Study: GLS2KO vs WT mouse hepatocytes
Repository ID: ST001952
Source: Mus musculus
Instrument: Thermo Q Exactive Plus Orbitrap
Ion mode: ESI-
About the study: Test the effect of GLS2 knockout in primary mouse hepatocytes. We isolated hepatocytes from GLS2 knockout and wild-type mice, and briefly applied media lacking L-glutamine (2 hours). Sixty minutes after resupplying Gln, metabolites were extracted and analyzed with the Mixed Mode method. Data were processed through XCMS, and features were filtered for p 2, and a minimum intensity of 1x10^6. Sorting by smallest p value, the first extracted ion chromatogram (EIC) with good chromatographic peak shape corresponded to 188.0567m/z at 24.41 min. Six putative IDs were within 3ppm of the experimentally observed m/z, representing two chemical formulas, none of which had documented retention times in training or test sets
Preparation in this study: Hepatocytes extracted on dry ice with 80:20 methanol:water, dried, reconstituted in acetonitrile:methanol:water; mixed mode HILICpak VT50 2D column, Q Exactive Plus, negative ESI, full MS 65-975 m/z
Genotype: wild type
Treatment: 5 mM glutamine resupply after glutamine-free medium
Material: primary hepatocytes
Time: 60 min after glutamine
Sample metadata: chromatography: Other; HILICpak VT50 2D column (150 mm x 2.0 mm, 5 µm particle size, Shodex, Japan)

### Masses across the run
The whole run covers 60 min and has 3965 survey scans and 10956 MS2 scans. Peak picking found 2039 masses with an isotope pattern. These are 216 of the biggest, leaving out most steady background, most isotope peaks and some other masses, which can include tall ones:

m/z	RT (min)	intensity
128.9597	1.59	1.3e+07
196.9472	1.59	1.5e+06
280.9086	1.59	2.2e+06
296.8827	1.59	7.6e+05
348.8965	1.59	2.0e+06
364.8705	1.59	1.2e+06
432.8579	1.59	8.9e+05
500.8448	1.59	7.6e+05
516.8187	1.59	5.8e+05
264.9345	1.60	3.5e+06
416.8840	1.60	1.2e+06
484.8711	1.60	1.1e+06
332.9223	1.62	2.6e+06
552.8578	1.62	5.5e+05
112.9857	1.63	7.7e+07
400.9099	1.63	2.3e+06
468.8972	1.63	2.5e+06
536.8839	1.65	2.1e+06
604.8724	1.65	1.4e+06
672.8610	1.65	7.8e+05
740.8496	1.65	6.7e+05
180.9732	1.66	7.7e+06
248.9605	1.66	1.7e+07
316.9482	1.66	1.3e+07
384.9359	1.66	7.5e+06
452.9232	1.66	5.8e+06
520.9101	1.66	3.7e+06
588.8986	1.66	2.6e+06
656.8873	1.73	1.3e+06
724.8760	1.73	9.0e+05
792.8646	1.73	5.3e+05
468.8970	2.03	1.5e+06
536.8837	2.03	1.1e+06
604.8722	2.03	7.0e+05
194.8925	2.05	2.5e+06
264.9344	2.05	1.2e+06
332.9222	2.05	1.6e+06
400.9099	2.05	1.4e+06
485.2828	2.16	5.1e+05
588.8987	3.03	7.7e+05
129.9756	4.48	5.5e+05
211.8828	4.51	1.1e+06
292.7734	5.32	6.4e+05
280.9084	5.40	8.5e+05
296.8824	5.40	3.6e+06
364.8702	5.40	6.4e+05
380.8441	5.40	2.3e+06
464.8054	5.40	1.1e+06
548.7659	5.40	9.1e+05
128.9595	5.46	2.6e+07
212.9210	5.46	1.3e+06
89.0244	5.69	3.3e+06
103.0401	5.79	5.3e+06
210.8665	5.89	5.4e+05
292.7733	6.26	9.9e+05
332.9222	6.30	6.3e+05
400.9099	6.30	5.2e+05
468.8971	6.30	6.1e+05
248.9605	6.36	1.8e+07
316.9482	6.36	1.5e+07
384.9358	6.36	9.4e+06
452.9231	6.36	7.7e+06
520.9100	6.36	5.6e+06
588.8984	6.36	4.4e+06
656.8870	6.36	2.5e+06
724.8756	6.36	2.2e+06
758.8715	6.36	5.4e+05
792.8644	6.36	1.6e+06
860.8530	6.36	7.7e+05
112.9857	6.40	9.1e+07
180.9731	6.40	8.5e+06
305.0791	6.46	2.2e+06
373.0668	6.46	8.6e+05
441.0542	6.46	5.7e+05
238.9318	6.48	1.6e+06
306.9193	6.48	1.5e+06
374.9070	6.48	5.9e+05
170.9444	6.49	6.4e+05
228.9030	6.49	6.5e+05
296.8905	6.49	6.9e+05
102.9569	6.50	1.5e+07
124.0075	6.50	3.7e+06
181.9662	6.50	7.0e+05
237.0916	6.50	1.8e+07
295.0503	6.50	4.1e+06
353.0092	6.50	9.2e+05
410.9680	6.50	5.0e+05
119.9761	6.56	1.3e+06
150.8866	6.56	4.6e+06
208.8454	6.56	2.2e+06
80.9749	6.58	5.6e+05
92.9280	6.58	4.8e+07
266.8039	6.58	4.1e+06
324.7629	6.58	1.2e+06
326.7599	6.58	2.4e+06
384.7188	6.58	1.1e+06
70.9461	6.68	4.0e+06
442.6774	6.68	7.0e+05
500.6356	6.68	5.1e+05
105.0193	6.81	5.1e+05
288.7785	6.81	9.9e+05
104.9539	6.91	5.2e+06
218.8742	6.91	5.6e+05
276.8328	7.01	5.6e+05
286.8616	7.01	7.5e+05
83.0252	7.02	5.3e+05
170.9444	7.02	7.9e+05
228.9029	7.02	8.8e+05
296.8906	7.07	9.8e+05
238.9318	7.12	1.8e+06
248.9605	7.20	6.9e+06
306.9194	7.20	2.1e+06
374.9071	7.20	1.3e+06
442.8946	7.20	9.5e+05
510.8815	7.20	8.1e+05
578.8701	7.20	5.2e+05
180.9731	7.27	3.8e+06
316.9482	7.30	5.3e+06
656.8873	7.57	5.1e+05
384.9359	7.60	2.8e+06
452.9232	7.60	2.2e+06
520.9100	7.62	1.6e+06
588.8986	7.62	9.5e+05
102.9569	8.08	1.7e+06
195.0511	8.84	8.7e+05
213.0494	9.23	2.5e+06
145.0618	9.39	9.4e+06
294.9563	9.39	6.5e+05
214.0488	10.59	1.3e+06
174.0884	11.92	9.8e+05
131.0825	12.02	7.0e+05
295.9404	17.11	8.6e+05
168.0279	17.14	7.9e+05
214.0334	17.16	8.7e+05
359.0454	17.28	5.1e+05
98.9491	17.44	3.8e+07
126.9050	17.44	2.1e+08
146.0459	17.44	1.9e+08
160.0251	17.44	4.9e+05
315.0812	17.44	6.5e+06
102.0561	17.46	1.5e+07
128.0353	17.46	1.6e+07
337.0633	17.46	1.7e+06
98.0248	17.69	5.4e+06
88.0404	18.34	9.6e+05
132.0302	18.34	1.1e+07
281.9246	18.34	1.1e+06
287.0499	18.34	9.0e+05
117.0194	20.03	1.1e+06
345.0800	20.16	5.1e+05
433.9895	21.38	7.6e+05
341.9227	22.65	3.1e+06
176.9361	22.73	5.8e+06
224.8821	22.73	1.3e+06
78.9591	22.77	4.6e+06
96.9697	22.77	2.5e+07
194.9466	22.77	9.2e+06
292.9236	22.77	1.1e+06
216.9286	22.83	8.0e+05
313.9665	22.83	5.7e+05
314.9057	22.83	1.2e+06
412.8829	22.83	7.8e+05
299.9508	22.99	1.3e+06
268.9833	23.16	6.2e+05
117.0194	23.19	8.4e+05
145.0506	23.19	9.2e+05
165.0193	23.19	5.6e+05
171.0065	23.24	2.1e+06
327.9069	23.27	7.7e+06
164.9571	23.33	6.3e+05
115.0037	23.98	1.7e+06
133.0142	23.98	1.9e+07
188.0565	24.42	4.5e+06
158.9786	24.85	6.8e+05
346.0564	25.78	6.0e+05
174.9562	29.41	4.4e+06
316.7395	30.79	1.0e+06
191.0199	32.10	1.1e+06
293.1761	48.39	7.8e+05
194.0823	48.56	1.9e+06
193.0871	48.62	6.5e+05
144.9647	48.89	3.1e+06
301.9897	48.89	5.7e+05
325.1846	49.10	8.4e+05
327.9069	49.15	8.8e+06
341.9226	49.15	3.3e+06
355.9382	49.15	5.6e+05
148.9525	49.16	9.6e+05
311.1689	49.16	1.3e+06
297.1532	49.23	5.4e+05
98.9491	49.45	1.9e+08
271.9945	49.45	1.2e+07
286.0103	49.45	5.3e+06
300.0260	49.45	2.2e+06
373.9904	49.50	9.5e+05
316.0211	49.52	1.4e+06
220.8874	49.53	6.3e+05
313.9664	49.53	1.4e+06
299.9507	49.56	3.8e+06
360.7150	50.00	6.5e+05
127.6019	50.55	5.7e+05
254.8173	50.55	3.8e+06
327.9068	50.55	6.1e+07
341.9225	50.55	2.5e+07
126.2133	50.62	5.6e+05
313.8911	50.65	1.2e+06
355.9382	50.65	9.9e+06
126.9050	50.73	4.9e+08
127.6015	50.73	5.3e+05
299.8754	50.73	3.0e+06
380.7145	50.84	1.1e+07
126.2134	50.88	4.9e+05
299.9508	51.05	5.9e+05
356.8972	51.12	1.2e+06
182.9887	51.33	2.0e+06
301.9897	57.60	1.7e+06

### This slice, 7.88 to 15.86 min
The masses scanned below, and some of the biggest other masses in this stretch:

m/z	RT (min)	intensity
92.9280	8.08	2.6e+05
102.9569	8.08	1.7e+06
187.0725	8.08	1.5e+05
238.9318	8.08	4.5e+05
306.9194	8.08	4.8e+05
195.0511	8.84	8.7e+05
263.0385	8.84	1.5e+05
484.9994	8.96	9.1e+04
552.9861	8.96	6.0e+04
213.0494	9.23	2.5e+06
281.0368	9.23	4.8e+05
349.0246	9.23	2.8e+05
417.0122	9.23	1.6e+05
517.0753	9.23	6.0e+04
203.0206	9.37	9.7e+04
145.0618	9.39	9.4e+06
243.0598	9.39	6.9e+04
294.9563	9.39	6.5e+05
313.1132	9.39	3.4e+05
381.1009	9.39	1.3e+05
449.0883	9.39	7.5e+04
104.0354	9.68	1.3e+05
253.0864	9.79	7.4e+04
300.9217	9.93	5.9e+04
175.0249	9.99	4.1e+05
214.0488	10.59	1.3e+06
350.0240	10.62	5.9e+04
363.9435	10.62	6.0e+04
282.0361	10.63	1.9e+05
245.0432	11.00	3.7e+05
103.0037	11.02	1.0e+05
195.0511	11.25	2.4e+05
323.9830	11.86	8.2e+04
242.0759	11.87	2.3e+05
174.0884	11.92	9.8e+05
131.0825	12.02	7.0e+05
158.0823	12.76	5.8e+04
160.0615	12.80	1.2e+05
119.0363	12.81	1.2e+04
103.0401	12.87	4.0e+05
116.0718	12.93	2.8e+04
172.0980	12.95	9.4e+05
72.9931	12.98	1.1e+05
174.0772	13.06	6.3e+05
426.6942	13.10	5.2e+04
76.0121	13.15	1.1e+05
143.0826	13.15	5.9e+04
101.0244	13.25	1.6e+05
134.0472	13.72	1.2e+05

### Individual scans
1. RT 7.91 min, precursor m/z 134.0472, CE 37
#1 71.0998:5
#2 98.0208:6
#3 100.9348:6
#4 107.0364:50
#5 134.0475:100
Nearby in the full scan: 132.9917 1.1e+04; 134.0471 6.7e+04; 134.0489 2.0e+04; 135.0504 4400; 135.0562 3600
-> Composition C5H4N5-; not identified further.
Fragment ions:
- m/z 134.0475 C5H4N5- (precursor)
- m/z 107.0364 C4H3N4- (HCN lost)

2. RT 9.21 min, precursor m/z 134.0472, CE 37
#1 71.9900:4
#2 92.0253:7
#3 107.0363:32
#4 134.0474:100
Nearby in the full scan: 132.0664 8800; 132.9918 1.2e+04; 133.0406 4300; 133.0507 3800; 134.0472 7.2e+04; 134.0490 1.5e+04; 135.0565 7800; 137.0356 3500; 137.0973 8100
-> Composition C5H4N5-; not identified further.
Fragment ions:
- m/z 134.0474 C5H4N5- (precursor)
- m/z 107.0363 C4H3N4- (HCN lost)
- m/z 92.0253 C4H2N3- (CH2N2 lost)

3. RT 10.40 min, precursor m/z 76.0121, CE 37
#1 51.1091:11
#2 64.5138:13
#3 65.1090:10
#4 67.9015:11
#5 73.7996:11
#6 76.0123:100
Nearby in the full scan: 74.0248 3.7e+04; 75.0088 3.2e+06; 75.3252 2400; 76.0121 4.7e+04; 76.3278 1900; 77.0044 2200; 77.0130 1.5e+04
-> Composition C2H3O3-; not identified further. What was isolated is the M+1 isotope of that ion.

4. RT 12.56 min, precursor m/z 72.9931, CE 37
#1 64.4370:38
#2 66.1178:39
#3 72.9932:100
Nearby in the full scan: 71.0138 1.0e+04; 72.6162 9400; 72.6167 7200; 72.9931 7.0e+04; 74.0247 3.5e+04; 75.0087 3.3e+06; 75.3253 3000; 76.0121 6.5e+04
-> Ion formula probably C2HO3-. May be an in-source fragment.

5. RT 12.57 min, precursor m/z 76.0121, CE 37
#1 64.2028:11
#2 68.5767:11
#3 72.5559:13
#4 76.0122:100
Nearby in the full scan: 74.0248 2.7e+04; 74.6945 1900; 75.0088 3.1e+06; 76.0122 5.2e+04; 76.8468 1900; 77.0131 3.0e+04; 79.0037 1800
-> Composition C2H3O3-; not identified further. What was isolated is the M+1 isotope of that ion.

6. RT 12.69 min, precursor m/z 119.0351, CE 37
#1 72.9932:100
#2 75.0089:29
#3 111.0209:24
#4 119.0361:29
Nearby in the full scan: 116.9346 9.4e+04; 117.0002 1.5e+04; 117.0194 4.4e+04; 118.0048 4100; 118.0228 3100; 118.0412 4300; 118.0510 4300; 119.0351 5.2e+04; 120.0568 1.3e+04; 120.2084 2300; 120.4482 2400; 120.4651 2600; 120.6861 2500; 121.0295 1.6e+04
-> Composition C4H7O4-; not identified further.
Fragment ions:
- m/z 119.0361 C4H7O4- (precursor)
- m/z 75.0089 C2H3O3- (C2H4O lost)
- m/z 72.9932 C2HO3- (C2H6O lost)

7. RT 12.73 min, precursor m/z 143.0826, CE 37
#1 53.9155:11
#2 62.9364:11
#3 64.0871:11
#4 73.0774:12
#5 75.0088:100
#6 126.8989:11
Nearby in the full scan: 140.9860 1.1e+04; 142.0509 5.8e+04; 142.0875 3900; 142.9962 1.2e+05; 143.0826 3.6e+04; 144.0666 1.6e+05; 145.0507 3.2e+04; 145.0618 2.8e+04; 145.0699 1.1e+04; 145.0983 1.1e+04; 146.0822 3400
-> Ion formula probably C6H11N2O2-. Much of the strong signal is not assigned to this ion. The spectrum may be mixed.

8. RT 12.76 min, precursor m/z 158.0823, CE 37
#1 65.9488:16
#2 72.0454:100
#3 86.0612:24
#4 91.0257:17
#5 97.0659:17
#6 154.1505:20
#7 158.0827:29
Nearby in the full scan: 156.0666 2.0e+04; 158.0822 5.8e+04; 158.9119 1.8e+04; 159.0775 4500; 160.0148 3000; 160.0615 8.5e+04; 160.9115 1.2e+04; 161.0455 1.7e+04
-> Composition C7H12NO3-; not identified further.
Fragment ions:
- m/z 158.0827 C7H12NO3- (precursor)
- m/z 97.0659 C6H9O- (CH3NO2 lost)
- m/z 86.0612 C4H8NO- (C3H4O2 lost)
- m/z 72.0454 C3H6NO- (C4H6O2 lost)

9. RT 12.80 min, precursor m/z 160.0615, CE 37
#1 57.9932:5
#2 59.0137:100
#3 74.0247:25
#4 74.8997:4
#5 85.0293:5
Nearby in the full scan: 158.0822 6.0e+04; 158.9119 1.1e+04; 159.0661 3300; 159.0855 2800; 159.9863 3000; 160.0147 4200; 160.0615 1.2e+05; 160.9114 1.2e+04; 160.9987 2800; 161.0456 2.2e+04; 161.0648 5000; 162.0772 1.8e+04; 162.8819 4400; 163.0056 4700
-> Composition C6H10NO4-; not identified further.
Fragment ions:
- m/z 85.0293 C4H5O2- (C2H5NO2 lost)
- m/z 74.0247 C2H4NO2- (C4H6O2 lost)
- m/z 59.0137 C2H3O2-
- m/z 57.9932 CNO2-

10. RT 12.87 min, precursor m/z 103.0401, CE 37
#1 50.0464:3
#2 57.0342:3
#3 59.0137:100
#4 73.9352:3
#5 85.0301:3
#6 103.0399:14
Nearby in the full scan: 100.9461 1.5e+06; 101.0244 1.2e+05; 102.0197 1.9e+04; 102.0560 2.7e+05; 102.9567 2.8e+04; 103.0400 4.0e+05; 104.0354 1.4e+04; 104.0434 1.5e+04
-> Composition C4H7O3-; not identified further.
Fragment ions:
- m/z 103.0399 C4H7O3- (precursor)
- m/z 59.0137 C2H3O2- (C2H4O lost)

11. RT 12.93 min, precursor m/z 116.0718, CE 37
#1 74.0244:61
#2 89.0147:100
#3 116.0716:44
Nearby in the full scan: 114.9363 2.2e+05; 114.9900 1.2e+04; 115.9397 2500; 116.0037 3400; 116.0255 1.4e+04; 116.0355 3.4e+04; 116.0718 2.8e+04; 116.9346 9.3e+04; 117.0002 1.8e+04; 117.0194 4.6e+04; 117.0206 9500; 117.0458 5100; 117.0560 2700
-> Ion formula probably C5H10NO2-. May be an in-source fragment. The spectrum may be mixed.

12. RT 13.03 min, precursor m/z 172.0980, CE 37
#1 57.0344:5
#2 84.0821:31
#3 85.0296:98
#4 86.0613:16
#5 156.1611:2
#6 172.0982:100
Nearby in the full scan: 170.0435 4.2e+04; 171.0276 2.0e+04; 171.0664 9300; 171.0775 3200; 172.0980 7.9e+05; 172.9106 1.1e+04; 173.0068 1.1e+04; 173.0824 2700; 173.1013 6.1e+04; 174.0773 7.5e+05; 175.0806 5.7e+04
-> Ion C8H14NO3-, likely [M-H]- of C8H15NO3; structure open.
Fragment ions:
- m/z 172.0982 C8H14NO3- (precursor)
- m/z 86.0613 C4H8NO- (C4H6O2 lost)
- m/z 85.0296 C4H5O2- (C4H9NO lost)
- m/z 84.0821 C5H10N- (C3H4O3 lost)
- m/z 57.0344 C3H5O-
Ranked candidates for C8H15NO3 [M-H]-:
- 0.33 CC(C)(C(=O)O)N1CCOCC1
- 0.67 not listed

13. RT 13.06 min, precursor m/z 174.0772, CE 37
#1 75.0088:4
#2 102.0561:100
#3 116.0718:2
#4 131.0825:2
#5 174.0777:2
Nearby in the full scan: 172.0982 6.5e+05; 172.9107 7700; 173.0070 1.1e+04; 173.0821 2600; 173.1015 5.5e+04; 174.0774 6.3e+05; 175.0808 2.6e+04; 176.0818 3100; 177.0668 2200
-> Ion C7H12NO4-, likely [M-H]- of C7H13NO4; structure open. Class: Carboxylic acids and derivatives.
Fragment ions:
- m/z 174.0777 C7H12NO4- (precursor)
- m/z 102.0561 C4H8NO2- (C3H4O2 lost)
- m/z 75.0088 C2H3O3- (C5H9NO lost)

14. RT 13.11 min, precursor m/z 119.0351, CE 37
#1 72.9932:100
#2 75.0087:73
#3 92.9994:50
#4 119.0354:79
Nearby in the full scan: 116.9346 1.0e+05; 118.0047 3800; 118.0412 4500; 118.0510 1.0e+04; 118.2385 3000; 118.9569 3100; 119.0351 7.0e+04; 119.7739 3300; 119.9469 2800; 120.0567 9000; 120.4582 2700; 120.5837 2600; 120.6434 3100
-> Composition C4H7O4-; not identified further.
Fragment ions:
- m/z 119.0354 C4H7O4- (precursor)
- m/z 75.0087 C2H3O3- (C2H4O lost)
- m/z 72.9932 C2HO3- (C2H6O lost)

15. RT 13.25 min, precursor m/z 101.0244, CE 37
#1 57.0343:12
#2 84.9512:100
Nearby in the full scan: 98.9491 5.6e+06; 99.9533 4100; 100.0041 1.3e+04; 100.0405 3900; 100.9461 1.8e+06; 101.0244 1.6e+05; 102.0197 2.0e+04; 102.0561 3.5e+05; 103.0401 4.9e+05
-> Ion C4H5O3-, likely [M-H]- of C4H6O3; structure open. The spectrum may be mixed.

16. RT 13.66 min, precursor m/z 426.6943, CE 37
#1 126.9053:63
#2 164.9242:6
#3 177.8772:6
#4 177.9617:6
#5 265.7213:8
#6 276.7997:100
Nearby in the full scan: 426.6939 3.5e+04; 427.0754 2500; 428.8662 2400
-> Reads as inorganic or metal-containing ion.

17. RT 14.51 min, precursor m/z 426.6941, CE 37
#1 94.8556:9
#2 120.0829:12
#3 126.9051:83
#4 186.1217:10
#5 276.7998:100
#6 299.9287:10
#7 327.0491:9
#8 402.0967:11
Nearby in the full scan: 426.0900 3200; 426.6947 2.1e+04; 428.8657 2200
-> Reads as inorganic or metal-containing ion.

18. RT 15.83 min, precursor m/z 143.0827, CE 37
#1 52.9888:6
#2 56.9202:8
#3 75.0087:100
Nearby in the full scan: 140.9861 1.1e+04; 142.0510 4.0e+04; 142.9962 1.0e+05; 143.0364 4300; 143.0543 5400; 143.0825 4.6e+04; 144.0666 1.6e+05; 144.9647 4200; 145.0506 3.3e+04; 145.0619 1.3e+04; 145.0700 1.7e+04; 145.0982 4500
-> Ion formula probably C6H11N2O2-. Much of the strong signal is not assigned to this ion. The spectrum may be mixed.

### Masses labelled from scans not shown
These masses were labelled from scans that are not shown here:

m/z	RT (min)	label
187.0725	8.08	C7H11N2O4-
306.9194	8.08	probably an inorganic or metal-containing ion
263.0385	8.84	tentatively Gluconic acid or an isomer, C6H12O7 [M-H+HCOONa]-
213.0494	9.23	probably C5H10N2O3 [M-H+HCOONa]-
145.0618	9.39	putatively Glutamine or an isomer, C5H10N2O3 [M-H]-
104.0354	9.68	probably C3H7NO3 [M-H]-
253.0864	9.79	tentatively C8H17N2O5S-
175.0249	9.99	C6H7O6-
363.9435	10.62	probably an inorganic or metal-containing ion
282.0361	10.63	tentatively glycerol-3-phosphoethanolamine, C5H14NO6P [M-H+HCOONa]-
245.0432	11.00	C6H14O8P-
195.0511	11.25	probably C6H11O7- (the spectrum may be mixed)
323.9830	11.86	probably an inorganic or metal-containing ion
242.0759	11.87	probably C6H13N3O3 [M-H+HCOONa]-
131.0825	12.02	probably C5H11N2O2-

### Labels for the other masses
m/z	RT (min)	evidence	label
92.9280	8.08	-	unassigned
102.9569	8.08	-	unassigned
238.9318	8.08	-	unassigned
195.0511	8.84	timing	probably [M-H]- of the molecule that gives 263.0385 (tentatively Gluconic acid or an isomer)
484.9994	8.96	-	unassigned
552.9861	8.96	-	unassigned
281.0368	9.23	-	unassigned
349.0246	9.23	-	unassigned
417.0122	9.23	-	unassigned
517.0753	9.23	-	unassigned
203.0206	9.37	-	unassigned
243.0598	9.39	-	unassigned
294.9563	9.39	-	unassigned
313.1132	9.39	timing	probably [2M+Na-2H]- of the molecule that gives 145.0618 (putatively Glutamine or an isomer)
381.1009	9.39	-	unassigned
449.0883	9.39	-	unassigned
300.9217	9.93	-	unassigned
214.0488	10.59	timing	probably [M-H]- of the molecule that gives 282.0361 (tentatively glycerol-3-phosphoethanolamine)
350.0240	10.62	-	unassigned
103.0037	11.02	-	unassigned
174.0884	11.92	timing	probably [M-H]- of the molecule that gives 242.0759 (C6H13N3O3)
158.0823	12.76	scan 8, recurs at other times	C7H12NO3- (perhaps background, or a peak's tail)
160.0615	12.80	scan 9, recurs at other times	C6H10NO4- (perhaps background, or a peak's tail)
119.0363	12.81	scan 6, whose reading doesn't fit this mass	unassigned
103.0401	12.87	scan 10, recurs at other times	C4H7O3- (perhaps background, or a peak's tail)
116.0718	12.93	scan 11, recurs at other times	tentatively C5H10NO2- (the spectrum may be mixed) (perhaps background, or a peak's tail)
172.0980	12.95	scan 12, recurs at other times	probably C8H15NO3 [M-H]- (perhaps background, or a peak's tail)
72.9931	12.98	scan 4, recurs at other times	tentatively C2HO3- (perhaps background, or a peak's tail)
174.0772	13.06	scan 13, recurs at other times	probably C7H13NO4 [M-H]- (perhaps background, or a peak's tail)
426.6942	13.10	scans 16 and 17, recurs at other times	probably an inorganic or metal-containing ion (perhaps background, or a peak's tail)
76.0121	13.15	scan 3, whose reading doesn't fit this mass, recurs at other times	unassigned (perhaps background, or a peak's tail)
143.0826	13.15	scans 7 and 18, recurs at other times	tentatively C6H11N2O2- (the spectrum may be mixed) (perhaps background, or a peak's tail)
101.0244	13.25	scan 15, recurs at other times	probably C4H6O3 [M-H]- (the spectrum may be mixed) (perhaps background, or a peak's tail)
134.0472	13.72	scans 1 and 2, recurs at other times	C5H4N5- (perhaps background, or a peak's tail)

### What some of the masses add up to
- At 8.84 min, 2 masses probably come from one molecule, tentatively Gluconic acid or an isomer (C6H12O7): 263.0385 [M-H+HCOONa]- and 195.0511 [M-H]-.
- At 9.39 min, 2 masses probably come from one molecule, putatively Glutamine or an isomer (C5H10N2O3): 145.0618 [M-H]- and 313.1132 [2M+Na-2H]-.
- At 10.63 min, 2 masses probably come from one molecule, tentatively glycerol-3-phosphoethanolamine (C5H14NO6P): 282.0361 [M-H+HCOONa]- and 214.0488 [M-H]-.
- At 11.87 min, 2 masses probably come from one molecule, C6H13N3O3: 242.0759 [M-H+HCOONa]- and 174.0884 [M-H]-.